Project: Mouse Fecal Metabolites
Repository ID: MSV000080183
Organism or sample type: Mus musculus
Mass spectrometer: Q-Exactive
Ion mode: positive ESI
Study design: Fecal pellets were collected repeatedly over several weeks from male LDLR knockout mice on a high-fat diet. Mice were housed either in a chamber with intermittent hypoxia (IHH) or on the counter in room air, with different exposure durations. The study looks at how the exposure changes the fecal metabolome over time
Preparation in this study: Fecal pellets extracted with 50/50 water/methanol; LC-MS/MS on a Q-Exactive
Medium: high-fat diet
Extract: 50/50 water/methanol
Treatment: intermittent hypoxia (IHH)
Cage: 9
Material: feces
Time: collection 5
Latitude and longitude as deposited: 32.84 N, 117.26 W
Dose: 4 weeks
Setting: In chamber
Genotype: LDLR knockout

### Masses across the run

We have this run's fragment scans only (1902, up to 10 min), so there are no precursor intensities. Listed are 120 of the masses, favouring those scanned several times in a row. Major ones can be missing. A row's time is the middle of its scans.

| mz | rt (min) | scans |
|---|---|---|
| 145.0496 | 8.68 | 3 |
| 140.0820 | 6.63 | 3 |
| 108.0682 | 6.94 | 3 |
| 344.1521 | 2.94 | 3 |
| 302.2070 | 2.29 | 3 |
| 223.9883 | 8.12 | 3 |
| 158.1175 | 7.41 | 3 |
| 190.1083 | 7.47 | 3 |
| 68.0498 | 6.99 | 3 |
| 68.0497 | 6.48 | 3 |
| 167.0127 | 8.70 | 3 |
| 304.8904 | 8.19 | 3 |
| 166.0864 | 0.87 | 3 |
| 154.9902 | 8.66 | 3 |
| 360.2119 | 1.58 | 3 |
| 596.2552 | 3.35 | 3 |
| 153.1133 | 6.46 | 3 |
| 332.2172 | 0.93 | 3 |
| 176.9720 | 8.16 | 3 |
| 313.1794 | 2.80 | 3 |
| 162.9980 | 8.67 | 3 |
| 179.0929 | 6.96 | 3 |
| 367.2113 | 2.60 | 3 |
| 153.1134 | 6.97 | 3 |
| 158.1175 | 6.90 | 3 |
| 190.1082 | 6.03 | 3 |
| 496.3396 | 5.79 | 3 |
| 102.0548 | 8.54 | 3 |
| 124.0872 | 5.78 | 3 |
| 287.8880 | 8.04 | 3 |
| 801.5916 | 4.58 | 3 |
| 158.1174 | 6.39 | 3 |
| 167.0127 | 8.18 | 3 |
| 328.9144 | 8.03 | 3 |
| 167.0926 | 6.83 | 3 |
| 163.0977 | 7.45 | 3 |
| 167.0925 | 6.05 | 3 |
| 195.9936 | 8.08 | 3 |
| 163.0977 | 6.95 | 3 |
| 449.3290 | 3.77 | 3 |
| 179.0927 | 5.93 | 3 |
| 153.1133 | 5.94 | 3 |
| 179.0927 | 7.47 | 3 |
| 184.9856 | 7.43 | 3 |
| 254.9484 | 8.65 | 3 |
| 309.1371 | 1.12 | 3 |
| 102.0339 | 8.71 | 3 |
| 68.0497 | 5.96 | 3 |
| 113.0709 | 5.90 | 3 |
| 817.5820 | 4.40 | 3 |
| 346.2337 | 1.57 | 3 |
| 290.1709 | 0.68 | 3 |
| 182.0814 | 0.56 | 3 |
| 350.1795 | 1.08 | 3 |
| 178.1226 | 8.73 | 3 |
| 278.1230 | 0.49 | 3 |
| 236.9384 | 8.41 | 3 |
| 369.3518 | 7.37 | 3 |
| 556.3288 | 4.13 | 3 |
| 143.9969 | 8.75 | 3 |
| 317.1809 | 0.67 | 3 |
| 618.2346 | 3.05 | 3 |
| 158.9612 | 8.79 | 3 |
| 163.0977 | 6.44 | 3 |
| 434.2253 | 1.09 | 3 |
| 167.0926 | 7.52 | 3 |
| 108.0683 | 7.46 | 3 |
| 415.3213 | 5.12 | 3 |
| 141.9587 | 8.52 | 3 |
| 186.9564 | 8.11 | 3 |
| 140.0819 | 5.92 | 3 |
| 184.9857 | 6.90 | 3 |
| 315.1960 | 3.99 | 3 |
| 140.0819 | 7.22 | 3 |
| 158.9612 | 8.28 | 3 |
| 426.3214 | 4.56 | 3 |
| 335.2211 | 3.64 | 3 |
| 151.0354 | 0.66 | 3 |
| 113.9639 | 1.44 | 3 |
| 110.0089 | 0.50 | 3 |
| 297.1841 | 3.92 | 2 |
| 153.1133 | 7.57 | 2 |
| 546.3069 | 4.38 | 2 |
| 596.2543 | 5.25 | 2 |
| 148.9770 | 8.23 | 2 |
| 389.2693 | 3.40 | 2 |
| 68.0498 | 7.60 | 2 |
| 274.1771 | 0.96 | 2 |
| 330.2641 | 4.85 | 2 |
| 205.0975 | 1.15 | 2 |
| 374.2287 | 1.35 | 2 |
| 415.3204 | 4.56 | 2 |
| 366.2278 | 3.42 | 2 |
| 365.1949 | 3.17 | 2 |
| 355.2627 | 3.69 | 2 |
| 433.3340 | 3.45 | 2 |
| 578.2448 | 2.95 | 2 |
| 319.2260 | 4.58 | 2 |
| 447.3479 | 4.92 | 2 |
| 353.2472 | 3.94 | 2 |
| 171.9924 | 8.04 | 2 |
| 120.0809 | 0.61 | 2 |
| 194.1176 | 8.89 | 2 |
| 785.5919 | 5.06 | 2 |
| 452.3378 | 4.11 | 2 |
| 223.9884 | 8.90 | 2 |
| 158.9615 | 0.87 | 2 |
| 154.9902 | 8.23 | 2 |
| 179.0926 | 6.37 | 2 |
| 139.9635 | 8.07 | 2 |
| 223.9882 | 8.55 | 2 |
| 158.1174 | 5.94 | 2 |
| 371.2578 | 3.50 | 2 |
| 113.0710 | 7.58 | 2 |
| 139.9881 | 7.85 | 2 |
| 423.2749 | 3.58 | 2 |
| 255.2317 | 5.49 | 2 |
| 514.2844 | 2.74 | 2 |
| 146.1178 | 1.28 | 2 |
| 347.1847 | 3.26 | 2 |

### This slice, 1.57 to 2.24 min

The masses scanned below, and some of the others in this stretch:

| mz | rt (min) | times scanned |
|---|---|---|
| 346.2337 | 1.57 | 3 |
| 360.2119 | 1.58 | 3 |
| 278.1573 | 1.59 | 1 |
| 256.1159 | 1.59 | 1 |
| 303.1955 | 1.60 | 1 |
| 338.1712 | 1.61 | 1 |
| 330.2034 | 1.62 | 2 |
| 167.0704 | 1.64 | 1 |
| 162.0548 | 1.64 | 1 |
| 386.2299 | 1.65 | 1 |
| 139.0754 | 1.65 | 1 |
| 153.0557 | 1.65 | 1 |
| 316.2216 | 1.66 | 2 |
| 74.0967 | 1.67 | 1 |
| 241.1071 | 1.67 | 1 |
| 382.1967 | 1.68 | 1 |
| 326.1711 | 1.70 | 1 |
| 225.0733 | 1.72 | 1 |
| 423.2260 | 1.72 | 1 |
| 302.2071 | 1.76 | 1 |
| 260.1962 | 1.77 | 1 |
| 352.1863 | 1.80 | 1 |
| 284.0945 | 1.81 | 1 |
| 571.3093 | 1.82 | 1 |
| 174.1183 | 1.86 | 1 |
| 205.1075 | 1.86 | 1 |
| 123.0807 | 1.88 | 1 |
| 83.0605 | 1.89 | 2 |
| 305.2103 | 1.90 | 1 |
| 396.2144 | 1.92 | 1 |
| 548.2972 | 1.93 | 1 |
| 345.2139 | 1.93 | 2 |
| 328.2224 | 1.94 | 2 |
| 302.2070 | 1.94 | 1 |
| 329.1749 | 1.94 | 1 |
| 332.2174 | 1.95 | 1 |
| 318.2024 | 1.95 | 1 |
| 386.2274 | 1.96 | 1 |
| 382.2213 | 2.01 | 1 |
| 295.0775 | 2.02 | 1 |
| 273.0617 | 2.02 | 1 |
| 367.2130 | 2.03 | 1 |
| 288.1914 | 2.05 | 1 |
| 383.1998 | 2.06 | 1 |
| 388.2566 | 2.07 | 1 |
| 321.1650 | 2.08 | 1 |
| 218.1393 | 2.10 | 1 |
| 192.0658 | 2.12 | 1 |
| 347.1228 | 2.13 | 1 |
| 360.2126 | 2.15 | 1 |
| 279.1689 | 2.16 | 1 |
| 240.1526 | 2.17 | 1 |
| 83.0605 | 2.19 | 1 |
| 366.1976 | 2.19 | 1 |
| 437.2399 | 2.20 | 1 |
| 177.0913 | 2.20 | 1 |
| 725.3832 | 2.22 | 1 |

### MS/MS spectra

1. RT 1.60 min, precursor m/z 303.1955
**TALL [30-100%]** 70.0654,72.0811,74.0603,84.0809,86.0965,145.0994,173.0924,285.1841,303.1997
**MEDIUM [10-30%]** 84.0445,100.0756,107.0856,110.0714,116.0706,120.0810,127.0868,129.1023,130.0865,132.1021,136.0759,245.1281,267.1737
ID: Losses from the precursor: H2O to 285.1841, 2 H2O to 267.1737. Small ions: 107.0856 C8H11+, 86.0965 C5H12N+, 84.0809 C5H10N+, 84.0445 C4H6NO+, 74.0603 C3H8NO+, 72.0811 C4H10N+, 70.0654 C4H8N+. Often a marker: 86.0965 (leucine or isoleucine immonium), 84.0809 (lysine or pipecolate immonium), 84.0445 (glutamate or glutamine fragment); isomers are possible.

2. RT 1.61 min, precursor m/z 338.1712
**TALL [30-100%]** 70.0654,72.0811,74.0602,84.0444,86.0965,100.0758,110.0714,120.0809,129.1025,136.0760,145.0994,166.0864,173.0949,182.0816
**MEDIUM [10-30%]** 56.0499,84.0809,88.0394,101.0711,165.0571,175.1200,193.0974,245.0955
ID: [M+H]+ of C16H23N3O5; a weak lead is Ala-Thr-Phe, CC(N)C(=O)NC(C(=O)NC(Cc1ccccc1)C(=O)O)C(C)O or something close to it.
Chance of each structure for C16H23N3O5 [M+H]+: Ala-Thr-Phe, CC(N)C(=O)NC(C(=O)NC(Cc1ccccc1)C(=O)O)C(C)O 0.11; Thr-Ala-Phe, CC(NC(=O)C(N)C(C)O)C(=O)NC(Cc1ccccc1)C(=O)O 0.04; other 0.85
Assigned peaks: 193.0974 C10H13N2O2+; 182.0816 C9H12NO3+; 166.0864 C9H12NO2+; 165.0571 C12H7N+•; 136.0760 C8H10NO+; 129.1025 C6H13N2O+; 120.0809 C8H10N+; 110.0714 C5H8N3+; 101.0711 C4H9N2O+; 100.0758 C5H10NO+; 88.0394 C3H6NO2+; 86.0965 C5H12N+; 84.0809 C5H10N+; 84.0444 C4H6NO+; 74.0602 C3H8NO+; 72.0811 C4H10N+; 70.0654 C4H8N+; 56.0499 C3H6N+

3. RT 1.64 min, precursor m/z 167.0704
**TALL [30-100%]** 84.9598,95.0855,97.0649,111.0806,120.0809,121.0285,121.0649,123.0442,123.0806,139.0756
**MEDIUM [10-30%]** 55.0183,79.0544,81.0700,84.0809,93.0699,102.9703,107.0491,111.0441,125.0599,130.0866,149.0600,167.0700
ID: Losses from the precursor: CO to 139.0756, CO2 to 123.0806, CH2O2 to 121.0649, C2H6O to 121.0285. Small ions: 95.0855 C7H11+, 93.0699 C7H9+, 81.0700 C6H9+, 79.0544 C6H7+, 55.0183 C3H3O+.

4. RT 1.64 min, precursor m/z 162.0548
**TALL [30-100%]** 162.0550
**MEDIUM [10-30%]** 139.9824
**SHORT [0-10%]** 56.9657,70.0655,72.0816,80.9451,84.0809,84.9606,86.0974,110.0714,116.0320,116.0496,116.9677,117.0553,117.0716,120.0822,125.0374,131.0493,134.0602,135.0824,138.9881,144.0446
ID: Composition C9H8NO2+; not identified further. A better scan would help confirm this.

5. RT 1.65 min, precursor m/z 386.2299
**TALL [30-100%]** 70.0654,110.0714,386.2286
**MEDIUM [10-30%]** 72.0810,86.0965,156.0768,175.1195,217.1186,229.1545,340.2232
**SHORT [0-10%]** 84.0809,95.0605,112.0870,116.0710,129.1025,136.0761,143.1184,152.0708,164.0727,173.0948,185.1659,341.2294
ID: C18H32N3O6+; most likely C18H31N3O6 as [M+H]+. No structure assigned.
Assigned peaks: 386.2286 C18H32N3O6+ precursor; 340.2232 C17H30N3O4+ (CH2O2 lost); 229.1545 C11H21N2O3+; 217.1186 C9H17N2O4+; 185.1659 C10H21N2O+; 156.0768 C6H10N3O2+; 152.0708 C8H10NO2+; 143.1184 C7H15N2O+; 136.0761 C8H10NO+; 129.1025 C6H13N2O+; 116.0710 C5H10NO2+; 112.0870 C5H10N3+; 110.0714 C5H8N3+; 95.0605 C5H7N2+; 86.0965 C5H12N+; 84.0809 C5H10N+; 72.0810 C4H10N+; 70.0654 C4H8N+

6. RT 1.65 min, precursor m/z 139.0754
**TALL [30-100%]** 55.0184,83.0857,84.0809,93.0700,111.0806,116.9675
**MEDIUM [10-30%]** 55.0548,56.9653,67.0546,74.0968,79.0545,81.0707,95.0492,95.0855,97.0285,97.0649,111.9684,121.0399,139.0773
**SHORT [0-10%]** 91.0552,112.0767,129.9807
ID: Losses from the precursor: CO to 111.0806, C3H6 to 97.0285, CO2 to 95.0855, CH2O2 to 93.0700. Small ions: 95.0855 C7H11+, 93.0700 C7H9+, 91.0552 C7H7+, 83.0857 C6H11+, 81.0707 C6H9+, 79.0545 C6H7+, 74.0968 C4H12N+, 67.0546 C5H7+, 55.0548 C4H7+, 55.0184 C3H3O+.

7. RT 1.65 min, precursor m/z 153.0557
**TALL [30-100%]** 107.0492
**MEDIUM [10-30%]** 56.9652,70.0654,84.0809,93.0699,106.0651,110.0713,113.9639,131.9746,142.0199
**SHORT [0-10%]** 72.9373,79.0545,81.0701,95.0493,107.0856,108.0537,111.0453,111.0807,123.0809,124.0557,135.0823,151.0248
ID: Small ions: 111.0453 C6H7O2+, 93.0699 C7H9+, 81.0701 C6H9+, 79.0545 C6H7+.

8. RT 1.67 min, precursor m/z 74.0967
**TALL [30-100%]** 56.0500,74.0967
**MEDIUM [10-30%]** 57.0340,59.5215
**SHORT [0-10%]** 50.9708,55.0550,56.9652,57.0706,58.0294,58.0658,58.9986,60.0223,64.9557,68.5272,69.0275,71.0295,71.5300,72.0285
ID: Ion formula probably C4H12N+.

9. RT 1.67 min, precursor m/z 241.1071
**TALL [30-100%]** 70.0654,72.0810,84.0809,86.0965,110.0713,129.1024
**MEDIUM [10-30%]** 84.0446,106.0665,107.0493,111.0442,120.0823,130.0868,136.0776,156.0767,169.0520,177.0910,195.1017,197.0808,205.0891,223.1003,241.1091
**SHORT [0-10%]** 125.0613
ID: Losses from the precursor: CH2O2 to 195.1017, CH2O2 + H2O to 177.0910. Small ions: 86.0965 C5H12N+, 84.0809 C5H10N+, 84.0446 C4H6NO+, 72.0810 C4H10N+, 70.0654 C4H8N+. Often a marker: 86.0965 (leucine or isoleucine immonium), 84.0809 (lysine or pipecolate immonium), 70.0654 (proline immonium); isomers are possible. Candidate ion formulas, none certain: C13H13N4O+, score 0.09.

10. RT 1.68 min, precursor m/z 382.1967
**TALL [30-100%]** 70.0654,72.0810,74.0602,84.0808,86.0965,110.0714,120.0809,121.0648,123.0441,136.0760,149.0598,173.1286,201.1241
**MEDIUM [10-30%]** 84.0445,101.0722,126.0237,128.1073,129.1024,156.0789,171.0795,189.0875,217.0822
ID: C18H28N3O6+; most likely C18H27N3O6 as [M+H]+. No structure assigned. A better scan would help confirm this.
Chance of each structure for C18H27N3O6 [M+H]+: Tyr-Thr-Val, CC(C)C(NC(=O)C(NC(=O)C(N)Cc1ccc(O)cc1)C(C)O)C(=O)O 0.30; other 0.70
Assigned peaks: 217.0822 C8H13N2O5+; 201.1241 C9H17N2O3+; 189.0875 C7H13N2O4+; 173.1286 C8H17N2O2+; 149.0598 C9H9O2+; 136.0760 C8H10NO+; 129.1024 C6H13N2O+; 128.1073 C7H14NO+; 123.0441 C7H7O2+; 121.0648 C8H9O+; 120.0809 C8H10N+; 110.0714 C5H8N3+; 101.0722 C4H9N2O+; 86.0965 C5H12N+; 84.0808 C5H10N+; 84.0445 C4H6NO+; 74.0602 C3H8NO+; 72.0810 C4H10N+; 70.0654 C4H8N+

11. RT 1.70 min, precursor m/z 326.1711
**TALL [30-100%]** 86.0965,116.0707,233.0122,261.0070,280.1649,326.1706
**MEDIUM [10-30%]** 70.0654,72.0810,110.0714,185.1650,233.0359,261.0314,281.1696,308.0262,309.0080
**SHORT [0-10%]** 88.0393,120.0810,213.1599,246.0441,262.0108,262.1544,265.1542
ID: C15H24N3O5+; most likely C15H23N3O5 as [M+H]+. No structure assigned. A better scan would help confirm this.
Assigned peaks: 326.1706 C15H24N3O5+ precursor; 280.1649 C14H22N3O3+ (CH2O2 lost); 265.1542 C14H21N2O3+ (CH3NO2 lost); 262.1544 C14H20N3O2+ (CH2O2 + H2O lost); 213.1599 C11H21N2O2+; 185.1650 C10H21N2O+; 120.0810 C8H10N+; 116.0707 C5H10NO2+; 110.0714 C5H8N3+; 88.0393 C3H6NO2+; 86.0965 C5H12N+; 72.0810 C4H10N+; 70.0654 C4H8N+

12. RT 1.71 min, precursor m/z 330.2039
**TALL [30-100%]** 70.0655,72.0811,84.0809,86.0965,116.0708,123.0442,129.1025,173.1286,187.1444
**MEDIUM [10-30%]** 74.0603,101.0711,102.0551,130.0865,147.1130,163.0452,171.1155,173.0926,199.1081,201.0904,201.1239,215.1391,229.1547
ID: C15H28N3O5+; most likely C15H27N3O5 as [M+H]+. No structure assigned.
Chance of each structure for C15H27N3O5 [M+H]+: Thr-Ile-Pro, CCC(C)C(NC(=O)C(N)C(C)O)C(=O)N1CCCC1C(=O)O 0.10; Thr-Leu-Pro, CC(C)CC(NC(=O)C(N)C(C)O)C(=O)N1CCCC1C(=O)O 0.07; other 0.83
Assigned peaks: 229.1547 C11H21N2O3+; 215.1391 C10H19N2O3+; 201.1239 C9H17N2O3+; 201.0904 C13H13O2+; 199.1081 C9H15N2O3+; 187.1444 C9H19N2O2+; 173.1286 C8H17N2O2+; 173.0926 C7H13N2O3+; 147.1130 C6H15N2O2+; 130.0865 C6H12NO2+; 129.1025 C6H13N2O+; 123.0442 C7H7O2+; 116.0708 C5H10NO2+; 102.0551 C4H8NO2+; 101.0711 C4H9N2O+; 86.0965 C5H12N+; 84.0809 C5H10N+; 74.0603 C3H8NO+; 72.0811 C4H10N+; 70.0655 C4H8N+

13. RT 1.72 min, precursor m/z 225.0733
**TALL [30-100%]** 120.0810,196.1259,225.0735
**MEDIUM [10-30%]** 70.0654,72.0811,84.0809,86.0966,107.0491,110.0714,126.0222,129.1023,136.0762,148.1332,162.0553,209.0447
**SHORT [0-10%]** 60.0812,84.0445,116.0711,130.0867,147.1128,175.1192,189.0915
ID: Small ions: 120.0810 C8H10N+, 84.0445 C4H6NO+, 72.0811 C4H10N+, 70.0654 C4H8N+, 60.0812 C3H10N+. Often a marker: 120.0810 (phenylalanine immonium), 84.0445 (glutamate or glutamine fragment), 70.0654 (proline immonium); isomers are possible.

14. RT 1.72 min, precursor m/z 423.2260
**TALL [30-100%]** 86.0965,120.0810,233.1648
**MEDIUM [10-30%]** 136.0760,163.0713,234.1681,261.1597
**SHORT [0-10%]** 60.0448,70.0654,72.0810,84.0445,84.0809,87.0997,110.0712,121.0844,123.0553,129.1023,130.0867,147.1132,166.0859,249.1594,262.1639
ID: Ion formula probably C20H31N4O6+. A better scan would help confirm this.
Chance of each structure for C20H30N4O6 [M+H]+: Ile-Gln-Tyr, CCC(C)C(N)C(=O)NC(CCC(N)=O)C(=O)NC(Cc1ccc(O)cc1)C(=O)O 0.14; other 0.86
Assigned peaks: 261.1597 C15H21N2O2+; 249.1594 C14H21N2O2+; 233.1648 C14H21N2O+; 166.0859 C9H12NO2+; 163.0713 C5H11N2O4+; 136.0760 C8H10NO+; 120.0810 C8H10N+; 86.0965 C5H12N+; 84.0809 C5H10N+; 84.0445 C4H6NO+; 72.0810 C4H10N+; 70.0654 C4H8N+; 60.0448 C2H6NO+

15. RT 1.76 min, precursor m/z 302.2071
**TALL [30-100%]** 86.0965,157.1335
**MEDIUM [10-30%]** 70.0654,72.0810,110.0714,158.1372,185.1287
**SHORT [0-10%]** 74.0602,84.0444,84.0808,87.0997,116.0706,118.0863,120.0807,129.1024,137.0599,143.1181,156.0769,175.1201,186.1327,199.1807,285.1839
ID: [M+H]+ of C14H27N3O4; a weak lead is Ala-Ile-Val, CCC(C)C(NC(=O)C(C)N)C(=O)NC(C(=O)O)C(C)C or something close to it.
Assigned peaks: 199.1807 C11H23N2O+; 185.1287 C9H17N2O2+; 157.1335 C8H17N2O+; 137.0599 C8H9O2+; 129.1024 C6H13N2O+; 118.0863 C5H12NO2+; 116.0706 C5H10NO2+; 110.0714 C5H8N3+; 86.0965 C5H12N+; 84.0808 C5H10N+; 84.0444 C4H6NO+; 74.0602 C3H8NO+; 72.0810 C4H10N+; 70.0654 C4H8N+

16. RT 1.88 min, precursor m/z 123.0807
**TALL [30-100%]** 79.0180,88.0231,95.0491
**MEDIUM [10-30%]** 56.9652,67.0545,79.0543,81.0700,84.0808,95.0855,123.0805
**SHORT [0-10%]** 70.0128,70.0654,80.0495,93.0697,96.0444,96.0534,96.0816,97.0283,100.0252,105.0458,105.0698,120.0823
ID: Losses from the precursor: CO to 95.0855, C2H4 to 95.0491, C2H2O to 81.0700. Small ions: 105.0698 C8H9+, 95.0855 C7H11+, 81.0700 C6H9+, 80.0495 C5H6N+, 79.0543 C6H7+, 79.0180 C5H3O+, 67.0545 C5H7+.

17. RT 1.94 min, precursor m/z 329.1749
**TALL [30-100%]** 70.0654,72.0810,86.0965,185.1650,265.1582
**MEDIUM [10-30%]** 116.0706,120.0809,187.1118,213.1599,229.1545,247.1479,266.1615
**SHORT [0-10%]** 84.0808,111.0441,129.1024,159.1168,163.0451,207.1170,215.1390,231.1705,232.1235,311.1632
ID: Losses from the precursor: CH2O2 + H2O to 265.1582. Small ions: 159.1168 C12H15+, 120.0809 C8H10N+, 116.0706 C5H10NO2+, 86.0965 C5H12N+, 84.0808 C5H10N+, 72.0810 C4H10N+, 70.0654 C4H8N+. Often a marker: 86.0965 (leucine or isoleucine immonium), 70.0654 (proline immonium); isomers are possible.

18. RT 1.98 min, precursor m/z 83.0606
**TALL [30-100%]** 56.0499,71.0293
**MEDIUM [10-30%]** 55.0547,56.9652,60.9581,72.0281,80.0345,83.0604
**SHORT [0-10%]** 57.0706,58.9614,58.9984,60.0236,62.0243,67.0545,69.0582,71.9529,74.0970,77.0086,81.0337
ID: Composition C4H7N2+; not identified further. A better scan would help confirm this. Some main peaks are unassigned, so the spectrum may be mixed.

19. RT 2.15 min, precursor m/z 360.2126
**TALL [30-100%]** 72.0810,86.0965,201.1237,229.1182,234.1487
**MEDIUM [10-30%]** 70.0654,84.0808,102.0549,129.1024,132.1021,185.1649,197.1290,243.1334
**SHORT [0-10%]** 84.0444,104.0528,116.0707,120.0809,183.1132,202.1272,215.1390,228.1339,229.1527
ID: C16H30N3O6+; most likely C16H29N3O6 as [M+H]+. No structure assigned. A better scan would help confirm this.
Assigned peaks: 243.1334 C11H19N2O4+; 234.1487 C14H20NO2+; 229.1182 C10H17N2O4+; 228.1339 C10H18N3O3+; 215.1390 C10H19N2O3+; 201.1237 C9H17N2O3+; 197.1290 C10H17N2O2+; 185.1649 C10H21N2O+; 183.1132 C9H15N2O2+; 132.1021 C6H14NO2+; 129.1024 C6H13N2O+; 120.0809 C8H10N+; 116.0707 C5H10NO2+; 102.0549 C4H8NO2+; 86.0965 C5H12N+; 84.0808 C5H10N+; 84.0444 C4H6NO+; 72.0810 C4H10N+; 70.0654 C4H8N+

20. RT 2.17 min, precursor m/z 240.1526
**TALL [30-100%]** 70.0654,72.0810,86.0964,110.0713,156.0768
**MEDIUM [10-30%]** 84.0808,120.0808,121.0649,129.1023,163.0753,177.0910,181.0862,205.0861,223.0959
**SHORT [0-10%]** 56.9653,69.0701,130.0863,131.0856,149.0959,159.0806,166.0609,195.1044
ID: Small ions: 120.0808 C8H10N+, 86.0964 C5H12N+, 84.0808 C5H10N+, 72.0810 C4H10N+, 70.0654 C4H8N+, 69.0701 C5H9+. Often a marker: 120.0808 (phenylalanine immonium), 86.0964 (leucine or isoleucine immonium), 84.0808 (lysine or pipecolate immonium); isomers are possible.

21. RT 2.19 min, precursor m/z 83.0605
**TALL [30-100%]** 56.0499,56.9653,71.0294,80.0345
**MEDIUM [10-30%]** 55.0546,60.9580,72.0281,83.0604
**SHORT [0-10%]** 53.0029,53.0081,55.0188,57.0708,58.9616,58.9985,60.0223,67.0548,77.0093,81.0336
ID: Composition C4H7N2+; not identified further. A better scan would help confirm this. Some main peaks are unassigned, so the spectrum may be mixed.

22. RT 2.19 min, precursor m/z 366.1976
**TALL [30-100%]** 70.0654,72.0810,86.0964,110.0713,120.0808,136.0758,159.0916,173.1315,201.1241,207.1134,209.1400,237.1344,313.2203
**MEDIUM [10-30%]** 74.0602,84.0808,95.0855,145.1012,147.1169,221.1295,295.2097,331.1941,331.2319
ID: Small ions: 159.0916 C10H11N2+, 147.1169 C11H15+, 145.1012 C11H13+, 120.0808 C8H10N+, 95.0855 C7H11+, 86.0964 C5H12N+, 84.0808 C5H10N+, 74.0602 C3H8NO+, 72.0810 C4H10N+, 70.0654 C4H8N+. Often a marker: 159.0916 (tryptophan immonium), 120.0808 (phenylalanine immonium), 86.0964 (leucine or isoleucine immonium); isomers are possible.

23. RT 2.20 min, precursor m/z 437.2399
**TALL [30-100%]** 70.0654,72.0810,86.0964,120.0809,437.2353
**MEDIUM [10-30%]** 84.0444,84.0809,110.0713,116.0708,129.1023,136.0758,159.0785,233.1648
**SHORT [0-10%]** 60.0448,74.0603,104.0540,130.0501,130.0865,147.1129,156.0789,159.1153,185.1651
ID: Small ions: 130.0501 C5H8NO3+, 120.0809 C8H10N+, 116.0708 C5H10NO2+, 86.0964 C5H12N+, 84.0809 C5H10N+, 84.0444 C4H6NO+, 74.0603 C3H8NO+, 72.0810 C4H10N+, 70.0654 C4H8N+, 60.0448 C2H6NO+. Often a marker: 120.0809 (phenylalanine immonium), 86.0964 (leucine or isoleucine immonium), 84.0809 (lysine or pipecolate immonium); isomers are possible.

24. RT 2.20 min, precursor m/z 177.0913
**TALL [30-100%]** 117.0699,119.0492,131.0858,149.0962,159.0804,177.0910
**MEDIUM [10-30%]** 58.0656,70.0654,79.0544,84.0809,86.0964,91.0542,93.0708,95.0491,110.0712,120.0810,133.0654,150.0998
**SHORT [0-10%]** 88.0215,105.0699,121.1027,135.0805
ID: Precursor ion composition C11H13O2+; no structure assigned.
Assigned peaks: 177.0910 C11H13O2+ precursor; 159.0804 C11H11O+ (H2O lost); 149.0962 C10H13O+ (CO lost); 135.0805 C9H11O+ (C2H2O lost); 133.0654 C9H9O+ (C2H4O lost); 131.0858 C10H11+ (CH2O2 lost); 119.0492 C8H7O+ (C3H6O lost); 117.0699 C9H9+ (C2H4O2 lost); 105.0699 C8H9+ (C3H4O2 lost); 95.0491 C6H7O+ (C5H6O lost); 93.0708 C7H9+ (C4H4O2 lost); 91.0542 C7H7+ (C4H6O2 lost); 79.0544 C6H7+ (C5H6O2 lost)

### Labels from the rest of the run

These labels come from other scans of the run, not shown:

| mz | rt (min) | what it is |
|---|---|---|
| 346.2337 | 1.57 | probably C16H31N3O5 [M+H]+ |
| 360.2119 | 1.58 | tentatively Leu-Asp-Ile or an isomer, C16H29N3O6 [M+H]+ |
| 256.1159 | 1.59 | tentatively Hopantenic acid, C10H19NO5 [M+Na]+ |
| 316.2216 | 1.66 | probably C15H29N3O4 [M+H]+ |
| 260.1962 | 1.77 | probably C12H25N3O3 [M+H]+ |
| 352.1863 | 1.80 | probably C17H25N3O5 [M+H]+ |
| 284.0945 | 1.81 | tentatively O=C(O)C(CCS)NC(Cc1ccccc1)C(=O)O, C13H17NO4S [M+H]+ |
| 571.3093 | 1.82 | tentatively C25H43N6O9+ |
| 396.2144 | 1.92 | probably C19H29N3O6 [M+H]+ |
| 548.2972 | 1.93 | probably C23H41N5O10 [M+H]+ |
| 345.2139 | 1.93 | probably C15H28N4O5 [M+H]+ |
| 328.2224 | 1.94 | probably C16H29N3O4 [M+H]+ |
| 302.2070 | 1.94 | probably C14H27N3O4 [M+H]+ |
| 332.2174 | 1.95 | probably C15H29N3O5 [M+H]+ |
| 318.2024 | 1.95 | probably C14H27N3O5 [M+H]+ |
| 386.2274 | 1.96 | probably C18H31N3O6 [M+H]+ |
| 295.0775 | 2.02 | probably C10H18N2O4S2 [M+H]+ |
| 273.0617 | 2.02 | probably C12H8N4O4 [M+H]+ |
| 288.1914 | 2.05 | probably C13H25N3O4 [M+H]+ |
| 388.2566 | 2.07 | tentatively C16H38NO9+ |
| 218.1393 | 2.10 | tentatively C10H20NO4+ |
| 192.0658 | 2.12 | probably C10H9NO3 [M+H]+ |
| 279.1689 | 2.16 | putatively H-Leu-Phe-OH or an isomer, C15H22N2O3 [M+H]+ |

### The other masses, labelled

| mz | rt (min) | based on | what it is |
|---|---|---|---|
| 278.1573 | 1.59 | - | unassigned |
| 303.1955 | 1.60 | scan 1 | unassigned |
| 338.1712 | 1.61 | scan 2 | tentatively Ala-Thr-Phe or an isomer, C16H23N3O5 [M+H]+ |
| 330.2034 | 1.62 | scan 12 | probably C15H27N3O5 [M+H]+ |
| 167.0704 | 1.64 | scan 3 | unassigned |
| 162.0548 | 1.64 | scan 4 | probably C9H8NO2+ |
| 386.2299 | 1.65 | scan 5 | probably C18H31N3O6 [M+H]+ |
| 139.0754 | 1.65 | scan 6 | unassigned |
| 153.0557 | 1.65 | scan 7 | unassigned |
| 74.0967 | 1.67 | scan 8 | tentatively C4H12N+ |
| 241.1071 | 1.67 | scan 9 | unassigned |
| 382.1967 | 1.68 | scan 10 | probably C18H27N3O6 [M+H]+ |
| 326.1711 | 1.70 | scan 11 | probably C15H23N3O5 [M+H]+ |
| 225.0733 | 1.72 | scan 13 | unassigned |
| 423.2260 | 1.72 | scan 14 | tentatively C20H31N4O6+ |
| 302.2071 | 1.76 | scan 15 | tentatively Ala-Ile-Val or an isomer, C14H27N3O4 [M+H]+ |
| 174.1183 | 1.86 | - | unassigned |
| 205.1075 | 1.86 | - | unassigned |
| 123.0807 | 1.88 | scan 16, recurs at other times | unassigned (perhaps background, or a peak's tail) |
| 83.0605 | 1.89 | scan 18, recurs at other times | probably C4H7N2+ (the spectrum may be mixed) (perhaps background, or a peak's tail) |
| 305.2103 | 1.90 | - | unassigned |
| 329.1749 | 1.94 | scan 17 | unassigned |
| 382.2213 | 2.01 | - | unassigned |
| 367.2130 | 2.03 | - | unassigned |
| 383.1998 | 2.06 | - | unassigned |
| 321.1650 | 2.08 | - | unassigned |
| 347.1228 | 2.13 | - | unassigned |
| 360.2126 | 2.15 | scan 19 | probably C16H29N3O6 [M+H]+ |
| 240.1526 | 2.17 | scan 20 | unassigned |
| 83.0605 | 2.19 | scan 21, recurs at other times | probably C4H7N2+ (the spectrum may be mixed) (perhaps background, or a peak's tail) |
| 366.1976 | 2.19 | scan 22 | unassigned |
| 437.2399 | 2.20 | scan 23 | unassigned |
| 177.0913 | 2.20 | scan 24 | C11H13O2+ |
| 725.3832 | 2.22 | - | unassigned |